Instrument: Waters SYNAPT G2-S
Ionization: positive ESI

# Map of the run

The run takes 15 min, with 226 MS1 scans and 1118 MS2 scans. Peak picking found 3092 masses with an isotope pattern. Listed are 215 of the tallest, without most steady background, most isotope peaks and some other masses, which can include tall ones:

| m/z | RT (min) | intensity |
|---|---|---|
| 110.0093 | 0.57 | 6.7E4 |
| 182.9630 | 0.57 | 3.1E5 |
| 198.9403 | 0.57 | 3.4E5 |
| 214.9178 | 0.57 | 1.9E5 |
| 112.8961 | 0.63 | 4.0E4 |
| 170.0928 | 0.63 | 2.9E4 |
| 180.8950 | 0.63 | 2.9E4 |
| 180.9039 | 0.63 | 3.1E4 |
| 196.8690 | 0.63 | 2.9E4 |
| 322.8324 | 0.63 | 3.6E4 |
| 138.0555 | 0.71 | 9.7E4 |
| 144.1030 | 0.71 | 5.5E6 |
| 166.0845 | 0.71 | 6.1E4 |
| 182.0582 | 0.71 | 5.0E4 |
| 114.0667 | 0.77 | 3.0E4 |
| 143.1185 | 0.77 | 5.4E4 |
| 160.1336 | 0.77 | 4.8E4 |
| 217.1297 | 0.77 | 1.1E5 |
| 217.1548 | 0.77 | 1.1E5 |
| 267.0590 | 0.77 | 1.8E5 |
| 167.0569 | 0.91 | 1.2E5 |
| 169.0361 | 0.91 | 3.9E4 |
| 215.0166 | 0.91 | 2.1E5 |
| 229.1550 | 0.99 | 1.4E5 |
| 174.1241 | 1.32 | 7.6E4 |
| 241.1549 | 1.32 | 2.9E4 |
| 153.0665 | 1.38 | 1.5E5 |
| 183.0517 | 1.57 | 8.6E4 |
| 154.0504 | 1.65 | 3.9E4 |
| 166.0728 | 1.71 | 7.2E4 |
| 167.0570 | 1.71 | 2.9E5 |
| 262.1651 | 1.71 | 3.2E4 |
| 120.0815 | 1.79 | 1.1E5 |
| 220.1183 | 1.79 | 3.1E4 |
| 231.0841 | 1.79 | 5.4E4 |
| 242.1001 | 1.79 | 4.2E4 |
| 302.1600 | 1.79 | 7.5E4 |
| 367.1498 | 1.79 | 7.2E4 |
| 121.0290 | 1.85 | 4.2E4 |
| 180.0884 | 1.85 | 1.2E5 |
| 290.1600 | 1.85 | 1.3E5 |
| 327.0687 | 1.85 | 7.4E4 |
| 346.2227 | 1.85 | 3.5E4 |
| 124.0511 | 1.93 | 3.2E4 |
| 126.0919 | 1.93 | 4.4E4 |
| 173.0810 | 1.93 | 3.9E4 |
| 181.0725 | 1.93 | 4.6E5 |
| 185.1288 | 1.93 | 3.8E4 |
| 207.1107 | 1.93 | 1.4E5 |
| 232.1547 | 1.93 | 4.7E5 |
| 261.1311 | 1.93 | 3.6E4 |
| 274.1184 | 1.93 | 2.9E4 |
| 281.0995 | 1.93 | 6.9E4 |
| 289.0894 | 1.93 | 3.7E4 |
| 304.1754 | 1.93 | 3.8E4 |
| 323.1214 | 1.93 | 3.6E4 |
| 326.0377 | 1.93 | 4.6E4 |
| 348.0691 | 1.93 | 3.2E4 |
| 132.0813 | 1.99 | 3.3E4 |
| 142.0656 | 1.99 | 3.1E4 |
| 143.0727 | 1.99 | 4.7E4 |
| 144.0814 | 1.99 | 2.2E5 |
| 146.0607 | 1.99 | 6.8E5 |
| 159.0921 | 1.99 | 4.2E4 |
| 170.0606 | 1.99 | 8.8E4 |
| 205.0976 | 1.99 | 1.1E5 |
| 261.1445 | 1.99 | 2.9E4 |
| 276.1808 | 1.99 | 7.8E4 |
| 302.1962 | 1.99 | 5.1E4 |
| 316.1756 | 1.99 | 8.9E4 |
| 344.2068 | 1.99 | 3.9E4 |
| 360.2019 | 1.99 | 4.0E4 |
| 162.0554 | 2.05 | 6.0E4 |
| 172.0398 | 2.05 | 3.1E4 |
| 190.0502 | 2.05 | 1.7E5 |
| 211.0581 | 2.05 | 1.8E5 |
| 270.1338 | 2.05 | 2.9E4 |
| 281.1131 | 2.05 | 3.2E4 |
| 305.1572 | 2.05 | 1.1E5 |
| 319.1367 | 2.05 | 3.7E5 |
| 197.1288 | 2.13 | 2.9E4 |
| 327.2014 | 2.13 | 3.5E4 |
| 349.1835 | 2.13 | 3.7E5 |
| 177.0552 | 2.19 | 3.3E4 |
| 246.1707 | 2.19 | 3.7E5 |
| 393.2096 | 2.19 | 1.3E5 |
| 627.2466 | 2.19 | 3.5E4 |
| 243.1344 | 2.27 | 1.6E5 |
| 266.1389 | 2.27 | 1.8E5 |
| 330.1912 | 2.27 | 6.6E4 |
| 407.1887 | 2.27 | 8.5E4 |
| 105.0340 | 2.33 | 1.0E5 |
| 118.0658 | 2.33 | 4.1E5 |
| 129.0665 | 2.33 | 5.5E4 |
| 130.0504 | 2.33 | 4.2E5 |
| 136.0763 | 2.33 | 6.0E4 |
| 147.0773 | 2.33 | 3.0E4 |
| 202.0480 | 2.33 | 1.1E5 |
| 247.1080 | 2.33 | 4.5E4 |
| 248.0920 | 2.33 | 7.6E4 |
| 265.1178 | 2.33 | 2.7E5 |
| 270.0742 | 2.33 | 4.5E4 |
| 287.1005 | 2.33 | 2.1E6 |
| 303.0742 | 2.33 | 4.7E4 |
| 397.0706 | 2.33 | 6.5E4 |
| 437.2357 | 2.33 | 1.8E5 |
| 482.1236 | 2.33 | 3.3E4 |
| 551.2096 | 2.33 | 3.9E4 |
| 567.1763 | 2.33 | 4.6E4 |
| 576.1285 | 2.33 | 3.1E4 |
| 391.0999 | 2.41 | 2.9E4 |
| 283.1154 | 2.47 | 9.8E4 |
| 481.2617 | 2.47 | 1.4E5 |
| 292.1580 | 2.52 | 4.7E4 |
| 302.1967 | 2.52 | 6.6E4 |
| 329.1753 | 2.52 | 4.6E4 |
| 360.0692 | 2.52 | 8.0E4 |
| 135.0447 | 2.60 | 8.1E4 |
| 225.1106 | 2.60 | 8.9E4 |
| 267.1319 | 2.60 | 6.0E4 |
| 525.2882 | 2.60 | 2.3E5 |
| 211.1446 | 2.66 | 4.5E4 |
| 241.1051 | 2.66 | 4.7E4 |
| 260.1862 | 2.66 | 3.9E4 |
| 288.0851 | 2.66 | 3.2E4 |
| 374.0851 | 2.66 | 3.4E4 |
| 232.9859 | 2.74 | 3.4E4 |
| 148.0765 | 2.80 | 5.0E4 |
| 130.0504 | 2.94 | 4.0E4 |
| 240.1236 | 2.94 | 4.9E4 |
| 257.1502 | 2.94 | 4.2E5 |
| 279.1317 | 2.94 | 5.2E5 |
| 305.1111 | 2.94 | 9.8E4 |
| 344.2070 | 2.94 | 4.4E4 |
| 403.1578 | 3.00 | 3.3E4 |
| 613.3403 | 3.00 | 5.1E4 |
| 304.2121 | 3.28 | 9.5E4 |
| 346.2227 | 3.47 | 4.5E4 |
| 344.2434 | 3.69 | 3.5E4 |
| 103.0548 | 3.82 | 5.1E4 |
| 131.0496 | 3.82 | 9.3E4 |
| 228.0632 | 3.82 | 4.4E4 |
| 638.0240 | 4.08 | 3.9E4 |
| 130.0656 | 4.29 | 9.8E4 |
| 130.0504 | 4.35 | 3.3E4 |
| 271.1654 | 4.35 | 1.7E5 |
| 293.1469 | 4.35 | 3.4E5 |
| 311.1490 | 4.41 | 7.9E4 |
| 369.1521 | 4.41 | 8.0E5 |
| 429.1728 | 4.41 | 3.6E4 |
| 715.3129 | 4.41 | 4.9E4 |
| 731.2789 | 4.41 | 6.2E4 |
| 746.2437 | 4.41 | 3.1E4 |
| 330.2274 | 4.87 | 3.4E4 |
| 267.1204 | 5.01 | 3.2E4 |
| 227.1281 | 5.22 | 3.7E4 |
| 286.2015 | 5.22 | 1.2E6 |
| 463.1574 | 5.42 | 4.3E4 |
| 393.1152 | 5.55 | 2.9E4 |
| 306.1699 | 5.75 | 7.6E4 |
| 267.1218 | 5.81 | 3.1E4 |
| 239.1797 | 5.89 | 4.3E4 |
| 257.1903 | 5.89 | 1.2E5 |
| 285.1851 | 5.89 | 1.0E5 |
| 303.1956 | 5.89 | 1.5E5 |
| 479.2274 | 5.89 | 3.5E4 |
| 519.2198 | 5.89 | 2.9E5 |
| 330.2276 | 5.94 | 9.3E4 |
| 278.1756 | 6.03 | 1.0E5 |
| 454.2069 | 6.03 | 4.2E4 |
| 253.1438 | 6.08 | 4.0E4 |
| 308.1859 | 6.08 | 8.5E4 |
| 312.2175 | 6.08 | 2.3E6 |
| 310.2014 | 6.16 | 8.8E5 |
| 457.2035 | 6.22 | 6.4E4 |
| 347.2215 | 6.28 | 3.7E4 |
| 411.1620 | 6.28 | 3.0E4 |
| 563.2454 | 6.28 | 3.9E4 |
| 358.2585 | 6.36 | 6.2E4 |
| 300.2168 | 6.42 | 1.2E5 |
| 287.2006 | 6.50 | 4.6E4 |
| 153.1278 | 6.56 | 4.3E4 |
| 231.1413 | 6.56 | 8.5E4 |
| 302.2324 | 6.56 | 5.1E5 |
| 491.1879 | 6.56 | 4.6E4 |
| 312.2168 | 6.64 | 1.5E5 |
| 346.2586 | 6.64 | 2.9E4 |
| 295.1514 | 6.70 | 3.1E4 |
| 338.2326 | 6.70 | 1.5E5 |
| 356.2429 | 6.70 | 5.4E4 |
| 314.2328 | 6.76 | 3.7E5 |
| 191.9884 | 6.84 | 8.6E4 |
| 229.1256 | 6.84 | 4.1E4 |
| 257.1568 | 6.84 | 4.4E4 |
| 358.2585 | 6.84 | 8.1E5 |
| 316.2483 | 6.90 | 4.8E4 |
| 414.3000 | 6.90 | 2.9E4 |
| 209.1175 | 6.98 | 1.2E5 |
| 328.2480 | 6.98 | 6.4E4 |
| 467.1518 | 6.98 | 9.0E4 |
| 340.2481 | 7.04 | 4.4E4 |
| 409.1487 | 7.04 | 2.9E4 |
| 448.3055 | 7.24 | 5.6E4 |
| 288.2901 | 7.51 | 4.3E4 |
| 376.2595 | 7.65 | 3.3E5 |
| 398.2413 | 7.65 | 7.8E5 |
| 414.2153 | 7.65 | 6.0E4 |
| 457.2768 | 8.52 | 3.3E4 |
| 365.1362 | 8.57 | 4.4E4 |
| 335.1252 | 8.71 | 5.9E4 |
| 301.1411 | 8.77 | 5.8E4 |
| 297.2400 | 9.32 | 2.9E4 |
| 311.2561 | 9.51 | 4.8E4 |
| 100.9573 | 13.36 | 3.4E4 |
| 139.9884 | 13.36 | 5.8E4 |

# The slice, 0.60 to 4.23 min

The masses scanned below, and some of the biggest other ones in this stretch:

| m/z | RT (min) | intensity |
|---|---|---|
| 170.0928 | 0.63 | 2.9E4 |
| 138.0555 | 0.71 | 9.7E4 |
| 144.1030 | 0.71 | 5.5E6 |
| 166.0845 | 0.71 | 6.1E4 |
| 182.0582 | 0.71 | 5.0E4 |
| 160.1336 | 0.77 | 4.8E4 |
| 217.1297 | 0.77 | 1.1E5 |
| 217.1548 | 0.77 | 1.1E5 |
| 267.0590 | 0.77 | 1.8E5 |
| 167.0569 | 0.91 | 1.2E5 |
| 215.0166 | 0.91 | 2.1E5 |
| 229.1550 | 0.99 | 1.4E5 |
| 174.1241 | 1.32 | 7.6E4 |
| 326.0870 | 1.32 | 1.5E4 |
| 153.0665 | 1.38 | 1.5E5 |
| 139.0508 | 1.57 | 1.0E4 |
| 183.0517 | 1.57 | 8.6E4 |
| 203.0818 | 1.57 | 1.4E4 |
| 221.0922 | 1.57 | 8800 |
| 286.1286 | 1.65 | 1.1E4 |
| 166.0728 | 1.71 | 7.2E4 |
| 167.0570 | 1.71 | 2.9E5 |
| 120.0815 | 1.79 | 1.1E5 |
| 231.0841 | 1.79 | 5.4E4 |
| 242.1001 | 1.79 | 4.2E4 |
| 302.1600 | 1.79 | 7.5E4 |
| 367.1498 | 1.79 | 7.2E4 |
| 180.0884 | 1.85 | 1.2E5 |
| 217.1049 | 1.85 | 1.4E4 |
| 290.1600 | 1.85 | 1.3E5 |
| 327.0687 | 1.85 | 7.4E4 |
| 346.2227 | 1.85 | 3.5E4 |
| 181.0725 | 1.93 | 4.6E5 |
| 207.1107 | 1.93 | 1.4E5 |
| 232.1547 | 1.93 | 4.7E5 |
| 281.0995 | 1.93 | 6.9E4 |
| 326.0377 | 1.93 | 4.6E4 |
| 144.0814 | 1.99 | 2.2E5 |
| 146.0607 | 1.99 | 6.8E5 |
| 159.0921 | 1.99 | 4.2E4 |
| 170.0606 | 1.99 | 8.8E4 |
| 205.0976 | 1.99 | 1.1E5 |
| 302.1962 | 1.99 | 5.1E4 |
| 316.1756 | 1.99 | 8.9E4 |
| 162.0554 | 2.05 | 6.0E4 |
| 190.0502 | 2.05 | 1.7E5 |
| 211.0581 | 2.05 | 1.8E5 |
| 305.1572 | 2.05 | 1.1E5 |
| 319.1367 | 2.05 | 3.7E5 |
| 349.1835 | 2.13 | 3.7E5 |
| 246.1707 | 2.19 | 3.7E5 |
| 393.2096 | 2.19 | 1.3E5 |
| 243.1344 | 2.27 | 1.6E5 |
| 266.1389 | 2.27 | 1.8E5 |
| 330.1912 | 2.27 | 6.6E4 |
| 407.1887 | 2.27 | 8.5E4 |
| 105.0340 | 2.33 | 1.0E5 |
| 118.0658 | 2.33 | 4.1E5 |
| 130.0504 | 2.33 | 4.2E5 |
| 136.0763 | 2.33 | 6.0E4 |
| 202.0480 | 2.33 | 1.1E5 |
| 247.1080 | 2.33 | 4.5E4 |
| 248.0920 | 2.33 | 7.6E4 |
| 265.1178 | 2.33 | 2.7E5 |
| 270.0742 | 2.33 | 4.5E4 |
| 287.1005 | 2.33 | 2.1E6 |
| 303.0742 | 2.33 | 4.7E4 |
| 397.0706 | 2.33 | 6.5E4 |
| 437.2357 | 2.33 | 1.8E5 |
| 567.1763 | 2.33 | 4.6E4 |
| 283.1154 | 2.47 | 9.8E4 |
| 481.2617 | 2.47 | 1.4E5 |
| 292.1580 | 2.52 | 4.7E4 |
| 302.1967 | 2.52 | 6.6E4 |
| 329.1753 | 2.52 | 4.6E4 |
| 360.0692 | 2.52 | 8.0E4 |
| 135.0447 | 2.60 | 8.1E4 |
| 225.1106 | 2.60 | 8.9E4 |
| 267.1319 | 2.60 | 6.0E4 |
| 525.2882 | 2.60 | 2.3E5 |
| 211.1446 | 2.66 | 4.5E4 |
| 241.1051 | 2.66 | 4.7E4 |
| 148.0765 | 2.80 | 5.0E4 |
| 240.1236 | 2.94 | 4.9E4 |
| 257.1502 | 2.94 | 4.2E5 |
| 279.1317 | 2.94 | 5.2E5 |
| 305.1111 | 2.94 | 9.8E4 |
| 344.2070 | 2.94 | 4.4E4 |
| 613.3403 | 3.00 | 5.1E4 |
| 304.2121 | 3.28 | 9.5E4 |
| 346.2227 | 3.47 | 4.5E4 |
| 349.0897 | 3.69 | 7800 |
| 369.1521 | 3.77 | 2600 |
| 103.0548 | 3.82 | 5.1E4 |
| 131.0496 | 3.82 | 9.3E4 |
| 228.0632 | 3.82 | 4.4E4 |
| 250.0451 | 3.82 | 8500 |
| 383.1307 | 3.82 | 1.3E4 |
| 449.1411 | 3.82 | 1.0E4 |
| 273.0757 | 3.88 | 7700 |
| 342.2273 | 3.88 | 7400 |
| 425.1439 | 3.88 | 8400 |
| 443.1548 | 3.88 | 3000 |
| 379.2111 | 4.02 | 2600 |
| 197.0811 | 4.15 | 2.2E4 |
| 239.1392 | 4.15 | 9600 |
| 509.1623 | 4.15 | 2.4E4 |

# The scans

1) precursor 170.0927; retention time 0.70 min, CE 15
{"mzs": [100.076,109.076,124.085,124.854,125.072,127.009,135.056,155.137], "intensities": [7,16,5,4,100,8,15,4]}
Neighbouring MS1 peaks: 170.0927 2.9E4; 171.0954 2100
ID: Ion C7H12N3O2+, likely [M+H]+ of C7H11N3O2; structure open. Likely class: Carboxylic acids and derivatives.
Ranked candidates: 1-Methyl-L-histidine, Cn1cnc(CC(N)C(=O)O)c1 as [M+H]+, p=0.25 | 3-methylhistidine, C[n+]1c[nH]cc1CC(N)C(=O)O as [M+H]+, p=0.03 | none of these, p=0.72
Peaks: 100.076: C5H10NO+ (loss of C2H2N2O) | 109.076: C6H9N2+ (loss of CH3NO2) | 125.072: C6H9N2O+ (loss of CH3NO) | 135.056: C7H7N2O+ (loss of H2O + NH3)

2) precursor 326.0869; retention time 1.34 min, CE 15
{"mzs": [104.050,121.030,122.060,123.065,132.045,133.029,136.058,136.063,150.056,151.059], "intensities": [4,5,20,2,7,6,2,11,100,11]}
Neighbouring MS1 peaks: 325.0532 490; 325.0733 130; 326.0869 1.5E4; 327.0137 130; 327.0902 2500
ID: Ion C14H16NO8+, likely [M+H]+ of C14H15NO8; structure open. Likely class: Organooxygen compounds.
Peaks: 104.050: C7H6N+ | 122.060: C7H8NO+ | 132.045: C8H6NO+ | 133.029: C8H5O2+ | 150.056: C8H8NO2+

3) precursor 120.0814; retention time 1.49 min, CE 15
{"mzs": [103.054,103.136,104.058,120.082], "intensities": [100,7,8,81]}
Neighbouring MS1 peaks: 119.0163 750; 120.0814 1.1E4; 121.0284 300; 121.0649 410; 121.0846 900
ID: Composition C8H10N+; not identified further.
Peaks: 103.054: C8H7+ (loss of NH3) | 120.082: precursor

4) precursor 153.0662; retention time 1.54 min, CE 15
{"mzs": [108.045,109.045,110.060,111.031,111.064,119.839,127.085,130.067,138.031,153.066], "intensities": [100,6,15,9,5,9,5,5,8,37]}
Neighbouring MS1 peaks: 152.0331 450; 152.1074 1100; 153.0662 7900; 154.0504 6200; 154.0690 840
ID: Composition C7H9N2O2+; not identified further.
Ranked candidates for C7H8N2O2 [M+H]+: 1-(4-hydroxyphenyl)urea, NC(=O)Nc1ccc(O)cc1, p=0.14 | none of these, p=0.86
Peaks: 108.045: C6H6NO+ (loss of CH3NO) | 110.060: C6H8NO+ (loss of HNCO) | 153.066: precursor

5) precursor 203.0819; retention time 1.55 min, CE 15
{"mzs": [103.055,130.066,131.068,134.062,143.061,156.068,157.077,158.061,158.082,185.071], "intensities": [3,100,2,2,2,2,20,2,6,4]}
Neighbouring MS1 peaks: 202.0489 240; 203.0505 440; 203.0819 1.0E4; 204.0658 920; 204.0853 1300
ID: Ion C11H11N2O2+, likely [M+H]+ of C11H10N2O2; structure open.
Ranked candidates for C11H10N2O2 [M+H]+: Imino-tryptophan, N=C(Cc1c[nH]c2ccccc12)C(=O)O, p=0.09 | 2-(1H-1,4-benzodiazepin-3-yl)acetic acid, O=C(O)CC1=CNc2ccccc2C=N1, p=0.03 | none of these, p=0.88
Peaks: 130.066: C9H8N+ (loss of C2H3NO2) | 157.077: C10H9N2+ (loss of CH2O2) | 185.071: C11H9N2O+ (loss of H2O)

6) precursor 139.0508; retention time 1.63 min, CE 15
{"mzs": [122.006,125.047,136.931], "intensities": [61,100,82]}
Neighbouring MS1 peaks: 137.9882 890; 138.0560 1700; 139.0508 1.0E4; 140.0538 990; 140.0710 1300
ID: Best ion formula, uncertain: C6H7N2O2+.

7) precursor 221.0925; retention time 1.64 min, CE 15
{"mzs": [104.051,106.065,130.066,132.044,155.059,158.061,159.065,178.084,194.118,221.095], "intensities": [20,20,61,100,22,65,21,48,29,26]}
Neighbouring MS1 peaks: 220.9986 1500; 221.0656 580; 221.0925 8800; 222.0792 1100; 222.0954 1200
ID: Best ion formula, uncertain: C11H13N2O3+.
Peaks: 104.051: C7H6N+ | 106.065: C7H8N+ | 130.066: C9H8N+ (loss of C2H5NO3) | 132.044: C8H6NO+ (loss of C3H7NO2) | 155.059: C10H7N2+ | 158.061: C10H8NO+ (loss of CH5NO2) | 221.095: precursor

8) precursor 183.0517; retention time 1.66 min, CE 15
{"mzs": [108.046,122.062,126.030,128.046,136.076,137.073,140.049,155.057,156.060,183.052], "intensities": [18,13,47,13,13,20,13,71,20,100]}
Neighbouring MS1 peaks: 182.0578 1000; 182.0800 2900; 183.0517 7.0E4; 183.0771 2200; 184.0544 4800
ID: [M+H]+ of C6H6N4O3; best candidate, uncertain: 1-methyluric acid, Cn1c(=O)[nH]c2[nH]c(=O)[nH]c2c1=O.

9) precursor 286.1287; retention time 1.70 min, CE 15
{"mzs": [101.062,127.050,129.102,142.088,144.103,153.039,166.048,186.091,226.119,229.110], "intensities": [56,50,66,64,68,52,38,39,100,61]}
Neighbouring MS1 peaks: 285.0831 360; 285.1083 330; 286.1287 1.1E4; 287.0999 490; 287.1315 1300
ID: Best ion formula, uncertain: C13H20NO6+. This scan alone may not settle the call. Some main peaks are unassigned, so the spectrum may be mixed.

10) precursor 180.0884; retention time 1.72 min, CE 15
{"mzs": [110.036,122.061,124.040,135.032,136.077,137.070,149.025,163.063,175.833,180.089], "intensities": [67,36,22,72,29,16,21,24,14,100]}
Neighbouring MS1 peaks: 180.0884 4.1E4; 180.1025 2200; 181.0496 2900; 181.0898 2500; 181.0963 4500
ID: Composition C7H10N5O+; not identified further. This scan alone may not settle the call.

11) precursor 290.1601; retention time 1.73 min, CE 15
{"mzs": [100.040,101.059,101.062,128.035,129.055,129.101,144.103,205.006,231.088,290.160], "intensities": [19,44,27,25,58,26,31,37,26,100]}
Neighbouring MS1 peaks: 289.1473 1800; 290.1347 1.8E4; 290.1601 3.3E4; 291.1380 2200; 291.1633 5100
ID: Best ion formula, uncertain: C13H24NO6+. This scan alone may not settle the call.

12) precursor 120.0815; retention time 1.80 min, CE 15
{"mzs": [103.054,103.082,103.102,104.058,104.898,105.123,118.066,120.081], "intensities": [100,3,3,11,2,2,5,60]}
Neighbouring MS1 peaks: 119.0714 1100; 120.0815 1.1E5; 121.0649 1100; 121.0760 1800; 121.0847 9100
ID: Composition C8H10N+; not identified further. This scan alone may not settle the call.
Peaks: 103.054: C8H7+ (loss of NH3) | 120.081: precursor

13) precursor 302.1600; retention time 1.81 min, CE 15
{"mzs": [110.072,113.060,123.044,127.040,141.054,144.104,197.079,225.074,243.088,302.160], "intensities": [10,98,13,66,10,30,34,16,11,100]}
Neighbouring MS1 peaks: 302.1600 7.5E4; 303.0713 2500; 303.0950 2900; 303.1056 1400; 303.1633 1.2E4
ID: Best ion formula, uncertain: C14H24NO6+. This scan alone may not settle the call.
Peaks: 113.060: C6H9O2+ | 123.044: C7H7O2+ | 127.040: C6H7O3+ | 141.054: C7H9O3+ | 197.079: C10H13O4+ | 243.088: C11H15O6+ (loss of C3H9N) | 302.160: precursor

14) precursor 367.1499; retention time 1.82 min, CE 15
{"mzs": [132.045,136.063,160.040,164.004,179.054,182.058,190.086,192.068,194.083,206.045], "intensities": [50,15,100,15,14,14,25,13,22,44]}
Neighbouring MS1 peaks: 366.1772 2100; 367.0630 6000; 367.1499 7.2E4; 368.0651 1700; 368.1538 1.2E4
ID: Ion C17H23N2O7+, likely [M+H]+ of C17H22N2O7; structure open. This scan alone may not settle the call.
Ranked candidates for C17H22N2O7 [M+H]+: Tryptophan 2-C-mannoside, NC(Cc1c(C2OC(CO)C(O)C(O)C2O)[nH]c2ccccc12)C(=O)O, p=0.09 | 1-beta-D-Glucopyranosyl-L-tryptophan, NC(Cc1cn(C2OC(CO)C(O)C(O)C2O)c2ccccc12)C(=O)O, p=0.05 | none of these, p=0.86
Peaks: 132.045: C8H6NO+ | 160.040: C9H6NO2+ | 179.054: C6H11O6+ | 190.086: C11H12NO2+ | 206.045: C10H8NO4+

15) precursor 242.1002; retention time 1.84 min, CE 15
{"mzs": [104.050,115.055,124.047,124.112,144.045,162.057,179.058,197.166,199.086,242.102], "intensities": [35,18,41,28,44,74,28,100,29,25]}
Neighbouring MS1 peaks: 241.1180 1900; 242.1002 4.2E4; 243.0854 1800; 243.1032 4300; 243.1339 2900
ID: Best ion formula, uncertain: C9H17NNaO5+. Another ion of the same compound would help confirm this. Some main peaks are unassigned, so the spectrum may be mixed.

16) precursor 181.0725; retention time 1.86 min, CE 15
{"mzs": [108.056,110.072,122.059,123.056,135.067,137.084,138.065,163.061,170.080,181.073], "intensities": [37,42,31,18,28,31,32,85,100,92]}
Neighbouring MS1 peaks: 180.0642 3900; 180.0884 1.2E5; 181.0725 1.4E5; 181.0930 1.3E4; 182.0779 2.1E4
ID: Ion C7H9N4O2+, likely [M+H]+ of C7H8N4O2; structure open.
Ranked candidates for C7H8N4O2 [M+H]+: Theobromine, Cn1cnc2c1c(=O)[nH]c(=O)n2C, p=0.22 | none of these, p=0.78
Peaks: 108.056: C5H6N3+ (loss of C2H3NO2) | 110.072: C5H8N3+ (loss of C2HNO2) | 123.056: C6H7N2O+ (loss of CH2N2O) | 135.067: C6H7N4+ (loss of CH2O2) | 138.065: C6H8N3O+ (loss of HNCO) | 163.061: C7H7N4O+ (loss of H2O) | 181.073: precursor

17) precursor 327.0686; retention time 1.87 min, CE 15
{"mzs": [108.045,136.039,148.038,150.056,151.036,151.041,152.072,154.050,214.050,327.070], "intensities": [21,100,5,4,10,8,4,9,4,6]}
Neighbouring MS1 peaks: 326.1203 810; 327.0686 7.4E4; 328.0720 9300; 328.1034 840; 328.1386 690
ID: Best ion formula, uncertain: C12H16NaO9+. The call may need more than this one scan. Some main peaks are unassigned, so the spectrum may be mixed.

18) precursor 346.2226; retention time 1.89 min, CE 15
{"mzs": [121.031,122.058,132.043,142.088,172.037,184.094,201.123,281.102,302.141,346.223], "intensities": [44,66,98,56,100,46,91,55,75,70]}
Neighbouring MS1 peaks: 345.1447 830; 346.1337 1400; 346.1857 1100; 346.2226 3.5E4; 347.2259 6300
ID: Low-mass fragments fit 142.088 C7H12NO2+.

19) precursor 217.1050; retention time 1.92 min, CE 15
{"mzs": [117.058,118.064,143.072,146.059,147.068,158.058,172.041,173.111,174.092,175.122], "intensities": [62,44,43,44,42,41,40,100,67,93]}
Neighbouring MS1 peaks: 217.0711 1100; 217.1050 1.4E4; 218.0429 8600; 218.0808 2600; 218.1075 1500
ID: No annotation.

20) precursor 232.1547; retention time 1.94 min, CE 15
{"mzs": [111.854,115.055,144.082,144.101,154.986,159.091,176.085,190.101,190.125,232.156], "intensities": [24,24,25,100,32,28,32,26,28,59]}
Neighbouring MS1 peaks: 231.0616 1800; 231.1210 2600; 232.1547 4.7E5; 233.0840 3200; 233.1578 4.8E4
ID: Best ion formula, uncertain: C11H22NO4+. This scan alone may not settle the call. Some main peaks are unassigned, so the spectrum may be mixed.

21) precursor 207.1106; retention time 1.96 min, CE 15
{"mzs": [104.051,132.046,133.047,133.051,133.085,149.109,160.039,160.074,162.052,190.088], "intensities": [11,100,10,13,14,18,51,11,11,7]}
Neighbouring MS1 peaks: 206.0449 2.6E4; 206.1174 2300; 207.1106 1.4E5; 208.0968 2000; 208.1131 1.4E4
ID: Mass differences fit C2H7N to 162.052.

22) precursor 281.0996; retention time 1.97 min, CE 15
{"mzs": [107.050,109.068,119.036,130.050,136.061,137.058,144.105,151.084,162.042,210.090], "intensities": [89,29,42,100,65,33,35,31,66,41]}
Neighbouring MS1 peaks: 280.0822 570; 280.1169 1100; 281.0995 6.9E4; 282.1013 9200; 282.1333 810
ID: Ion C10H13N6O4+, likely [M+H]+ of C10H12N6O4; structure open. This scan alone may not settle the call.
Ranked candidates for C10H12N6O4 [M+H]+: 3-hydroxy-2-(7H-purin-6-ylcarbamoylamino)butanoic acid, CC(O)C(NC(=O)Nc1ncnc2nc[nH]c12)C(=O)O, p=0.15 | none of these, p=0.85
Peaks: 119.036: C5H3N4+ | 130.050: C5H8NO3+ | 162.042: C6H4N5O+

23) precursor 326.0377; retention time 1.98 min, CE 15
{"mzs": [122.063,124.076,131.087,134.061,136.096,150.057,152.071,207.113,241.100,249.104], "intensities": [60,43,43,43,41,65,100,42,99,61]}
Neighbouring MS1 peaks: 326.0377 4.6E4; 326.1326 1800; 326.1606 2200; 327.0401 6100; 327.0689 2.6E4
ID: Composition C11H12N5O3S2+; not identified further. This scan alone may not settle the call.

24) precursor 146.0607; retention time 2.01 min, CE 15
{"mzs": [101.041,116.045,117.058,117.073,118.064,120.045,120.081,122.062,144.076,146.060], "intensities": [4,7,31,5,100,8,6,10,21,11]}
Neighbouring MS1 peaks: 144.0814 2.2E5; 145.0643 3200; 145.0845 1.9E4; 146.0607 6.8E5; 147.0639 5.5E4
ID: Composition C9H8NO+; not identified further. Possibly formed in the source.
Peaks: 118.064: C8H8N+ (loss of CO) | 120.045: C7H6NO+ (loss of C2H2) | 146.060: precursor

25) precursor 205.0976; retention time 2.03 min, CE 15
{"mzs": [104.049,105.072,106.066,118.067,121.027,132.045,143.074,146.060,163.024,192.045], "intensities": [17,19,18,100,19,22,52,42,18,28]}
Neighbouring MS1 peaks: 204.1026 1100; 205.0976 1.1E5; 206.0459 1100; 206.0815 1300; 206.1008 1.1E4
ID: Composition C11H13N2O2+; not identified further. Some main peaks are unassigned, so the spectrum may be mixed.

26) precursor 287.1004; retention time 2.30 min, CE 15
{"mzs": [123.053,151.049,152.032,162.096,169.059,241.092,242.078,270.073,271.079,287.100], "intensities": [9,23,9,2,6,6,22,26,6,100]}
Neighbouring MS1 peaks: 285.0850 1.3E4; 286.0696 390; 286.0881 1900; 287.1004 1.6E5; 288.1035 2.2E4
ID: C13H16N2O4, seen as [M+Na]+; assigned to Phenylacetylglutamine, NC(=O)CCC(NC(=O)Cc1ccccc1)C(=O)O. Likely class: Carboxylic acids and derivatives.
Ranked candidates for C13H16N2O4 [M+Na]+: Phenylacetylglutamine, NC(=O)CCC(NC(=O)Cc1ccccc1)C(=O)O, p=0.91 | none of these, p=0.09
Peaks: 123.053: C4H8N2NaO+ | 152.032: C5H7NNaO3+ | 169.059: C5H10N2NaO3+ | 242.078: C12H13NNaO3+ (loss of CH3NO) | 270.073: C13H13NNaO4+ (loss of NH3) | 287.100: precursor

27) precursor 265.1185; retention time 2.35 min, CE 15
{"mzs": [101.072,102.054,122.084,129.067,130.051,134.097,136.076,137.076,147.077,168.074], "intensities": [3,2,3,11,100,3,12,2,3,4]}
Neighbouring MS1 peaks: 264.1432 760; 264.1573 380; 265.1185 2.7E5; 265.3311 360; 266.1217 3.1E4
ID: Comes out with scan 26, and the two masses fit one molecule, C13H16N2O4, as [M+Na]+ there and [M+H]+ here. [M+H]+ of C13H16N2O4, probably Phenylacetylglutamine, NC(=O)CCC(NC(=O)Cc1ccccc1)C(=O)O. Likely class: Carboxylic acids and derivatives.
Ranked candidates for C13H16N2O4 [M+H]+: Phenylacetylglutamine, NC(=O)CCC(NC(=O)Cc1ccccc1)C(=O)O, p=0.77 | none of these, p=0.23
Peaks: 129.067: C5H9N2O2+ | 130.051: C5H8NO3+ | 136.076: C8H10NO+

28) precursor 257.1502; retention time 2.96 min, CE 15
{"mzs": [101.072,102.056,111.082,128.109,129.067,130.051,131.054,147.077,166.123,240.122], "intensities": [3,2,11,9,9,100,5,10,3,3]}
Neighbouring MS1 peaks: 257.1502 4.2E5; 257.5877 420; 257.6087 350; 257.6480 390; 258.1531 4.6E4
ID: Ion C12H21N2O4+, likely [M+H]+ of C12H20N2O4; structure open. Likely class: Carboxylic acids and derivatives.
Ranked candidates for C12H20N2O4 [M+H]+: C=CCCCCC(=O)NC(CCC(N)=O)C(=O)O (in silico), p=0.08 | N(2)-[(2E)-3-methylhex-2-enoyl]-glutamine, CCCC(C)=CC(=O)NC(CCC(N)=O)C(=O)O, p=0.03 | none of these, p=0.89
Peaks: 111.082: C7H11O+ | 129.067: C5H9N2O2+ | 130.051: C5H8NO3+ | 147.077: C5H11N2O3+

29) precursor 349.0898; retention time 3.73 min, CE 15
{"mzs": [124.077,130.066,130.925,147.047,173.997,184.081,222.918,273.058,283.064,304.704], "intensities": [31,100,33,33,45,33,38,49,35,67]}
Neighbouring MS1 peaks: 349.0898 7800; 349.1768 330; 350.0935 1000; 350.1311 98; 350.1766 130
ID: Low-mass fragments fit 130.066 C9H8N+.

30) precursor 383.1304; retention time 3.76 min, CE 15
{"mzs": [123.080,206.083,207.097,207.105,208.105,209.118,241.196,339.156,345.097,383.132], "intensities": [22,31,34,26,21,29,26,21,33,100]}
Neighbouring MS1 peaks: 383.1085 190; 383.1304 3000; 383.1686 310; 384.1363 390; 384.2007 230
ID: Best ion formula, uncertain: C16H24NaO9+. This scan alone may not settle the call.

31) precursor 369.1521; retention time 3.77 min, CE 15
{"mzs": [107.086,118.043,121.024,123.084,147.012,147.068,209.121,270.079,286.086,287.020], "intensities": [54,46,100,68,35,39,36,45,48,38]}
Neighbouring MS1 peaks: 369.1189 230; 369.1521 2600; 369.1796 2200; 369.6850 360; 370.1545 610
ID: Composition C16H26NaO8+; not identified further. This scan alone may not settle the call. Some main peaks are unassigned, so the spectrum may be mixed. The spectrum may be mixed.

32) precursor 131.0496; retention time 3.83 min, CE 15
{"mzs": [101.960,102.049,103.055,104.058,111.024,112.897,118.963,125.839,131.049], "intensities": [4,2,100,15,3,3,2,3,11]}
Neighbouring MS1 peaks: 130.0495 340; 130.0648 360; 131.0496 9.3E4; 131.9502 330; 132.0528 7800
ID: Composition C9H7O+; not identified further. This scan alone may not settle the call.
Peaks: 103.055: C8H7+ (loss of CO) | 131.049: precursor

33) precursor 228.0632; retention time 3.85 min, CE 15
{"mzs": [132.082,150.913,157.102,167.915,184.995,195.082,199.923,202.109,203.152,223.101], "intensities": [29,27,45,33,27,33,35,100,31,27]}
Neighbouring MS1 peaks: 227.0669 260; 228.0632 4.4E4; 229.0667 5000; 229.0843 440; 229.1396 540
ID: Low-mass fragments fit 132.082 C9H10N+.

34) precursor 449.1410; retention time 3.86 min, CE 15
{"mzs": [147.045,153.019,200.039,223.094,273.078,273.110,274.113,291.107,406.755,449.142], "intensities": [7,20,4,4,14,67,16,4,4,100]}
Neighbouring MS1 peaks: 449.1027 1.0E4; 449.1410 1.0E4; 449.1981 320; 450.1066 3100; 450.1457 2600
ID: Ion C20H26NaO10+, likely [M+Na]+ of C20H26O10; structure open. The spectrum may be mixed.
Peaks: 147.045: C9H7O2+ | 153.019: C7H5O4+ | 223.094: C10H16NaO4+ | 273.078: C15H13O5+ | 273.110: C14H18NaO4+ | 449.142: precursor

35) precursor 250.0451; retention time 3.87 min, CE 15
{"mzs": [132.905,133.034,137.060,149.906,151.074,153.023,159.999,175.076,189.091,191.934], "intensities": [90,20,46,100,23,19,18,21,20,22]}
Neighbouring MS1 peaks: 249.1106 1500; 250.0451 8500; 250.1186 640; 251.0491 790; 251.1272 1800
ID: No confident match or formula.

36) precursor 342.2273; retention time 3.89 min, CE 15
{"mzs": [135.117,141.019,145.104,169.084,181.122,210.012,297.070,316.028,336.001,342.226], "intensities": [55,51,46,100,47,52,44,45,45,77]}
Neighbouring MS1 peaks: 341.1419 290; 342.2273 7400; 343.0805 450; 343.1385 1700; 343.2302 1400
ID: Best ion formula, uncertain: C18H32NO5+. This scan alone may not settle the call. Some main peaks are unassigned, so the spectrum may be mixed.

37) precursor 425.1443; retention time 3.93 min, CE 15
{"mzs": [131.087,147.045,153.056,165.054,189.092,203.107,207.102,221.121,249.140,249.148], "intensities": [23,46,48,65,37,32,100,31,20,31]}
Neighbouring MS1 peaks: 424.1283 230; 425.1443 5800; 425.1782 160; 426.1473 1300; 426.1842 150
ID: Best ion formula, uncertain: C20H25O10+.
Peaks: 147.045: C9H7O2+ | 153.056: C8H9O3+ | 165.054: C9H9O3+ | 189.092: C12H13O2+ | 203.107: C13H15O2+ | 207.102: C12H15O3+ | 249.148: C15H21O3+

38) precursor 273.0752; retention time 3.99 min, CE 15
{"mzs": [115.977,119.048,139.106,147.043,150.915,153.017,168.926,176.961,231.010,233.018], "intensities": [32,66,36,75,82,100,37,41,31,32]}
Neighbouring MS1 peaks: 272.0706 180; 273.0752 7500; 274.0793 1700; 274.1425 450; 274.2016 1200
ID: Best ion formula, uncertain: C15H13O5+. Some main peaks are unassigned, so the spectrum may be mixed.

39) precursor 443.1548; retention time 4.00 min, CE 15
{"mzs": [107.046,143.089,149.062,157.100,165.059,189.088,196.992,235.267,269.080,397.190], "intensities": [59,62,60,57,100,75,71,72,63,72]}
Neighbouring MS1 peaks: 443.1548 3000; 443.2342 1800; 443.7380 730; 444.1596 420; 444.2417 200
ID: Best ion formula, uncertain: C20H27O11+. Another ion of the same compound would help confirm this. Some main peaks are unassigned, so the spectrum may be mixed. The spectrum may be mixed.

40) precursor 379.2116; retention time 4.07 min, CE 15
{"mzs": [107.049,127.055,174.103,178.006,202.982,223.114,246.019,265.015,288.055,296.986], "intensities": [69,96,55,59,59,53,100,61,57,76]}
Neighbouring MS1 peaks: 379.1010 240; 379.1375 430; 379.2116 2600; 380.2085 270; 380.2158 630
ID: Best ion formula, uncertain: C21H31O6+. This scan alone may not settle the call. Some main peaks are unassigned, so the spectrum may be mixed.

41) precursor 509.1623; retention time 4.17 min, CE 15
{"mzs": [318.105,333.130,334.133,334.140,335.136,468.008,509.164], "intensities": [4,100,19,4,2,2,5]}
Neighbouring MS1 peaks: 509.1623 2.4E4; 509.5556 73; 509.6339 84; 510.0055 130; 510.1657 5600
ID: Best ion formula, uncertain: C22H30NaO12+.
Peaks: 333.130: C16H22NaO6+ | 509.164: precursor

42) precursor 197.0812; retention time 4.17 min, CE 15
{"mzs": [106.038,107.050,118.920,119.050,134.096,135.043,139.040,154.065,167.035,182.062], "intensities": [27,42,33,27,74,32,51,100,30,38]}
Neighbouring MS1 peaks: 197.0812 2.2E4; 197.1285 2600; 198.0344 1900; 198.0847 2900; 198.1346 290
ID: Composition C10H13O4+; not identified further. Some main peaks are unassigned, so the spectrum may be mixed.

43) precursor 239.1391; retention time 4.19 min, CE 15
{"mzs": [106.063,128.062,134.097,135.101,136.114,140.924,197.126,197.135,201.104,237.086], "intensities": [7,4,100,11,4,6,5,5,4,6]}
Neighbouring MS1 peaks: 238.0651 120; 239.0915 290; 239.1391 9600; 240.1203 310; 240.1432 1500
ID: Best ion formula, uncertain: C12H19N2O3+.
Peaks: 134.097: C9H12N+

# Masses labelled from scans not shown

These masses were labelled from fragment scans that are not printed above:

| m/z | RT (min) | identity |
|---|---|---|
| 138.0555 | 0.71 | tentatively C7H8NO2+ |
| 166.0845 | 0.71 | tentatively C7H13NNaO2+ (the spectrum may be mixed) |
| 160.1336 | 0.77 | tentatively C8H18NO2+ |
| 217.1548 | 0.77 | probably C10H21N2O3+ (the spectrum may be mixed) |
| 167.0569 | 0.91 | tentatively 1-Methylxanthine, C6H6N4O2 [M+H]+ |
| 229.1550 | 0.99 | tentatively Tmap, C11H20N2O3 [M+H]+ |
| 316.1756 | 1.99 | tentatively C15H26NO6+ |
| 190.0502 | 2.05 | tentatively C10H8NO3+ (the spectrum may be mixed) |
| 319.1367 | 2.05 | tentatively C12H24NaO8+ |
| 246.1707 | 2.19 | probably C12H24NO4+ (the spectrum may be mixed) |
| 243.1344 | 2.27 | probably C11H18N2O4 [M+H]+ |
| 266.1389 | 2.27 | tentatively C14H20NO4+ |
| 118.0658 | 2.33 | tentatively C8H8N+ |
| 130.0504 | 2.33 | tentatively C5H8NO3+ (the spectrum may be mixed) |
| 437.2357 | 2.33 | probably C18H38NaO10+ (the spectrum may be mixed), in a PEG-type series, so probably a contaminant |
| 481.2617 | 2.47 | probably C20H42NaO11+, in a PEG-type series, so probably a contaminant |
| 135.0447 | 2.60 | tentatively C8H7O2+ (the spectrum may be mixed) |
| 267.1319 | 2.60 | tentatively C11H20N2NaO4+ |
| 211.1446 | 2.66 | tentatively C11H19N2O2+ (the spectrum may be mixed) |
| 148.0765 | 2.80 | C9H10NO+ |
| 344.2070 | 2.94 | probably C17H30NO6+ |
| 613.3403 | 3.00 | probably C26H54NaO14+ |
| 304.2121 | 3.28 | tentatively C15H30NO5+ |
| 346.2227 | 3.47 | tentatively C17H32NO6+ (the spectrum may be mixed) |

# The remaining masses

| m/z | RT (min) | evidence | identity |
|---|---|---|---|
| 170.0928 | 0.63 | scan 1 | probably C7H11N3O2 [M+H]+ |
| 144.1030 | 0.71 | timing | probably [M+H]+ of the molecule that gives 166.0845 (tentatively C7H13NO2) |
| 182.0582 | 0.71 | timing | probably [M+K]+ of the molecule that gives 166.0845 (tentatively C7H13NO2) |
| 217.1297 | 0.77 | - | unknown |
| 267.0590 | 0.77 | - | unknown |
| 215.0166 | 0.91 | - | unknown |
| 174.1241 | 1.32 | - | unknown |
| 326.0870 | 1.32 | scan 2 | probably C14H15NO8 [M+H]+ |
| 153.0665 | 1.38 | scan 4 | C7H9N2O2+ |
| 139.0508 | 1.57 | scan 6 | tentatively C6H7N2O2+ |
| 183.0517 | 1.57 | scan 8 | tentatively 1-methyluric acid, C6H6N4O3 [M+H]+ |
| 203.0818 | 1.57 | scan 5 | probably C11H10N2O2 [M+H]+ |
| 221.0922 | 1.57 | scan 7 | tentatively C11H13N2O3+ |
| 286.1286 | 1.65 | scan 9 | tentatively C13H20NO6+ (the spectrum may be mixed) |
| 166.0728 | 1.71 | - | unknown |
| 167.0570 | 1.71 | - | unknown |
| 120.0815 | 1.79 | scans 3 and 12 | C8H10N+ |
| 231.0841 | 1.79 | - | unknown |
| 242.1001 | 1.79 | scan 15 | tentatively C9H17NNaO5+ (the spectrum may be mixed) |
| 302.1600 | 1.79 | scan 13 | tentatively C14H24NO6+ |
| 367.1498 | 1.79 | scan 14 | probably C17H22N2O7 [M+H]+ |
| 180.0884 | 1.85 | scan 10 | probably C7H10N5O+ |
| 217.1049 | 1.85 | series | probably an ethoxylated polymer, one of a series with steps of C2H4O |
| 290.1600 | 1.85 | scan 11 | tentatively C13H24NO6+ |
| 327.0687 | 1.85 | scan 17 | tentatively C12H16NaO9+ (the spectrum may be mixed) |
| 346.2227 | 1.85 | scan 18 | unknown |
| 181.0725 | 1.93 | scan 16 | probably C7H8N4O2 [M+H]+ |
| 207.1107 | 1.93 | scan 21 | unknown |
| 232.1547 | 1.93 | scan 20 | tentatively C11H22NO4+ (the spectrum may be mixed) |
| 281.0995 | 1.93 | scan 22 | probably C10H12N6O4 [M+H]+ |
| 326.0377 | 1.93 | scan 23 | probably C11H12N5O3S2+ |
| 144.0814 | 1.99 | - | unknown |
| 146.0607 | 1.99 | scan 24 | probably C9H8NO+ |
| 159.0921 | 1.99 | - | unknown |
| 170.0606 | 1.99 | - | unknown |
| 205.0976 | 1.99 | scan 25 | probably C11H13N2O2+ (the spectrum may be mixed) |
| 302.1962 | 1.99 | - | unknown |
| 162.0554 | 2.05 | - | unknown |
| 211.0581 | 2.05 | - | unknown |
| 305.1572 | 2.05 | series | probably an ethoxylated polymer, one of a series with steps of C2H4O |
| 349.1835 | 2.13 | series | probably an ethoxylated polymer, one of a series with steps of C2H4O |
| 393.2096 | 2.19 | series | probably an ethoxylated polymer, one of a series with steps of C2H4O |
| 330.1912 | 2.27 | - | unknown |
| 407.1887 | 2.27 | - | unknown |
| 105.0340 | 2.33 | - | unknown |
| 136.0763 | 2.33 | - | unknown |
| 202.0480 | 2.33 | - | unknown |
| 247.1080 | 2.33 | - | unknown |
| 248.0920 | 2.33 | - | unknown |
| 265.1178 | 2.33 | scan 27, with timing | probably [M+H]+ of the molecule that gives 287.1005 (Phenylacetylglutamine) |
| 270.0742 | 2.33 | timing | probably an in-source fragment of the molecule that gives 287.1005 (Phenylacetylglutamine) |
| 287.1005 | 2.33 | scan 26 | Phenylacetylglutamine, C13H16N2O4 [M+Na]+ |
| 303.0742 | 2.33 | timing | probably [M+K]+ of the molecule that gives 287.1005 (Phenylacetylglutamine) |
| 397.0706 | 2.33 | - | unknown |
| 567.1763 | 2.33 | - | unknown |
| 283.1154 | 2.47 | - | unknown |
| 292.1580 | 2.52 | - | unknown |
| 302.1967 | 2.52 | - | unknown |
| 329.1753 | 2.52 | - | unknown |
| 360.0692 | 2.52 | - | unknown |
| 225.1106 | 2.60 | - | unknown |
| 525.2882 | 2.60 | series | probably an ethoxylated polymer, one of a series with steps of C2H4O |
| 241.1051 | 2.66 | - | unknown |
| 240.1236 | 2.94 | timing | probably [M+H-NH3]+ of the molecule that gives 257.1502 (C12H20N2O4) |
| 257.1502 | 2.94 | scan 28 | probably C12H20N2O4 [M+H]+ |
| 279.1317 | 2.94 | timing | probably [M+Na]+ of the molecule that gives 257.1502 (C12H20N2O4) |
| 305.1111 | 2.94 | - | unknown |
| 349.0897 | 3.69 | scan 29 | unknown |
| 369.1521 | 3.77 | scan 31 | probably C16H26NaO8+ (the spectrum may be mixed) |
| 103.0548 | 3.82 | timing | probably an in-source fragment of the molecule that gives 131.0496 (C9H7O+) |
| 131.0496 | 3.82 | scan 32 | probably C9H7O+ |
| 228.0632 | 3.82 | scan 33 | unknown |
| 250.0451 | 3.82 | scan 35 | unknown |
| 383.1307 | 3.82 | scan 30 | tentatively C16H24NaO9+ |
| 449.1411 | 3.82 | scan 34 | probably C20H26O10 [M+Na]+ (the spectrum may be mixed) |
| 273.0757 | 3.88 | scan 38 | tentatively C15H13O5+ (the spectrum may be mixed) |
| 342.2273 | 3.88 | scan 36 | tentatively C18H32NO5+ (the spectrum may be mixed) |
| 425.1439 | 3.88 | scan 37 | tentatively C20H25O10+ |
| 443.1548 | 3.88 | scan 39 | tentatively C20H27O11+ (the spectrum may be mixed) |
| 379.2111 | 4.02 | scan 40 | tentatively C21H31O6+ (the spectrum may be mixed) |
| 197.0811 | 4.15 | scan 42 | probably C10H13O4+ (the spectrum may be mixed) |
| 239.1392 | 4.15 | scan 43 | tentatively C12H19N2O3+ |
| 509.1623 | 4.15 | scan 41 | tentatively C22H30NaO12+ |

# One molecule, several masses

- At 0.71 min, 3 masses probably come from one molecule, C7H13NO2: 166.0845 [M+Na]+, 144.1030 [M+H]+ and 182.0582 [M+K]+.
- At 2.33 min, 4 masses probably come from one molecule, Phenylacetylglutamine (C13H16N2O4): 287.1005 [M+Na]+, 265.1178 [M+H]+, 303.0742 [M+K]+ and 270.0742 fragment.
- At 2.94 min, 3 masses probably come from one molecule, C12H20N2O4: 257.1502 [M+H]+, 279.1317 [M+Na]+ and 240.1236 [M+H-NH3]+.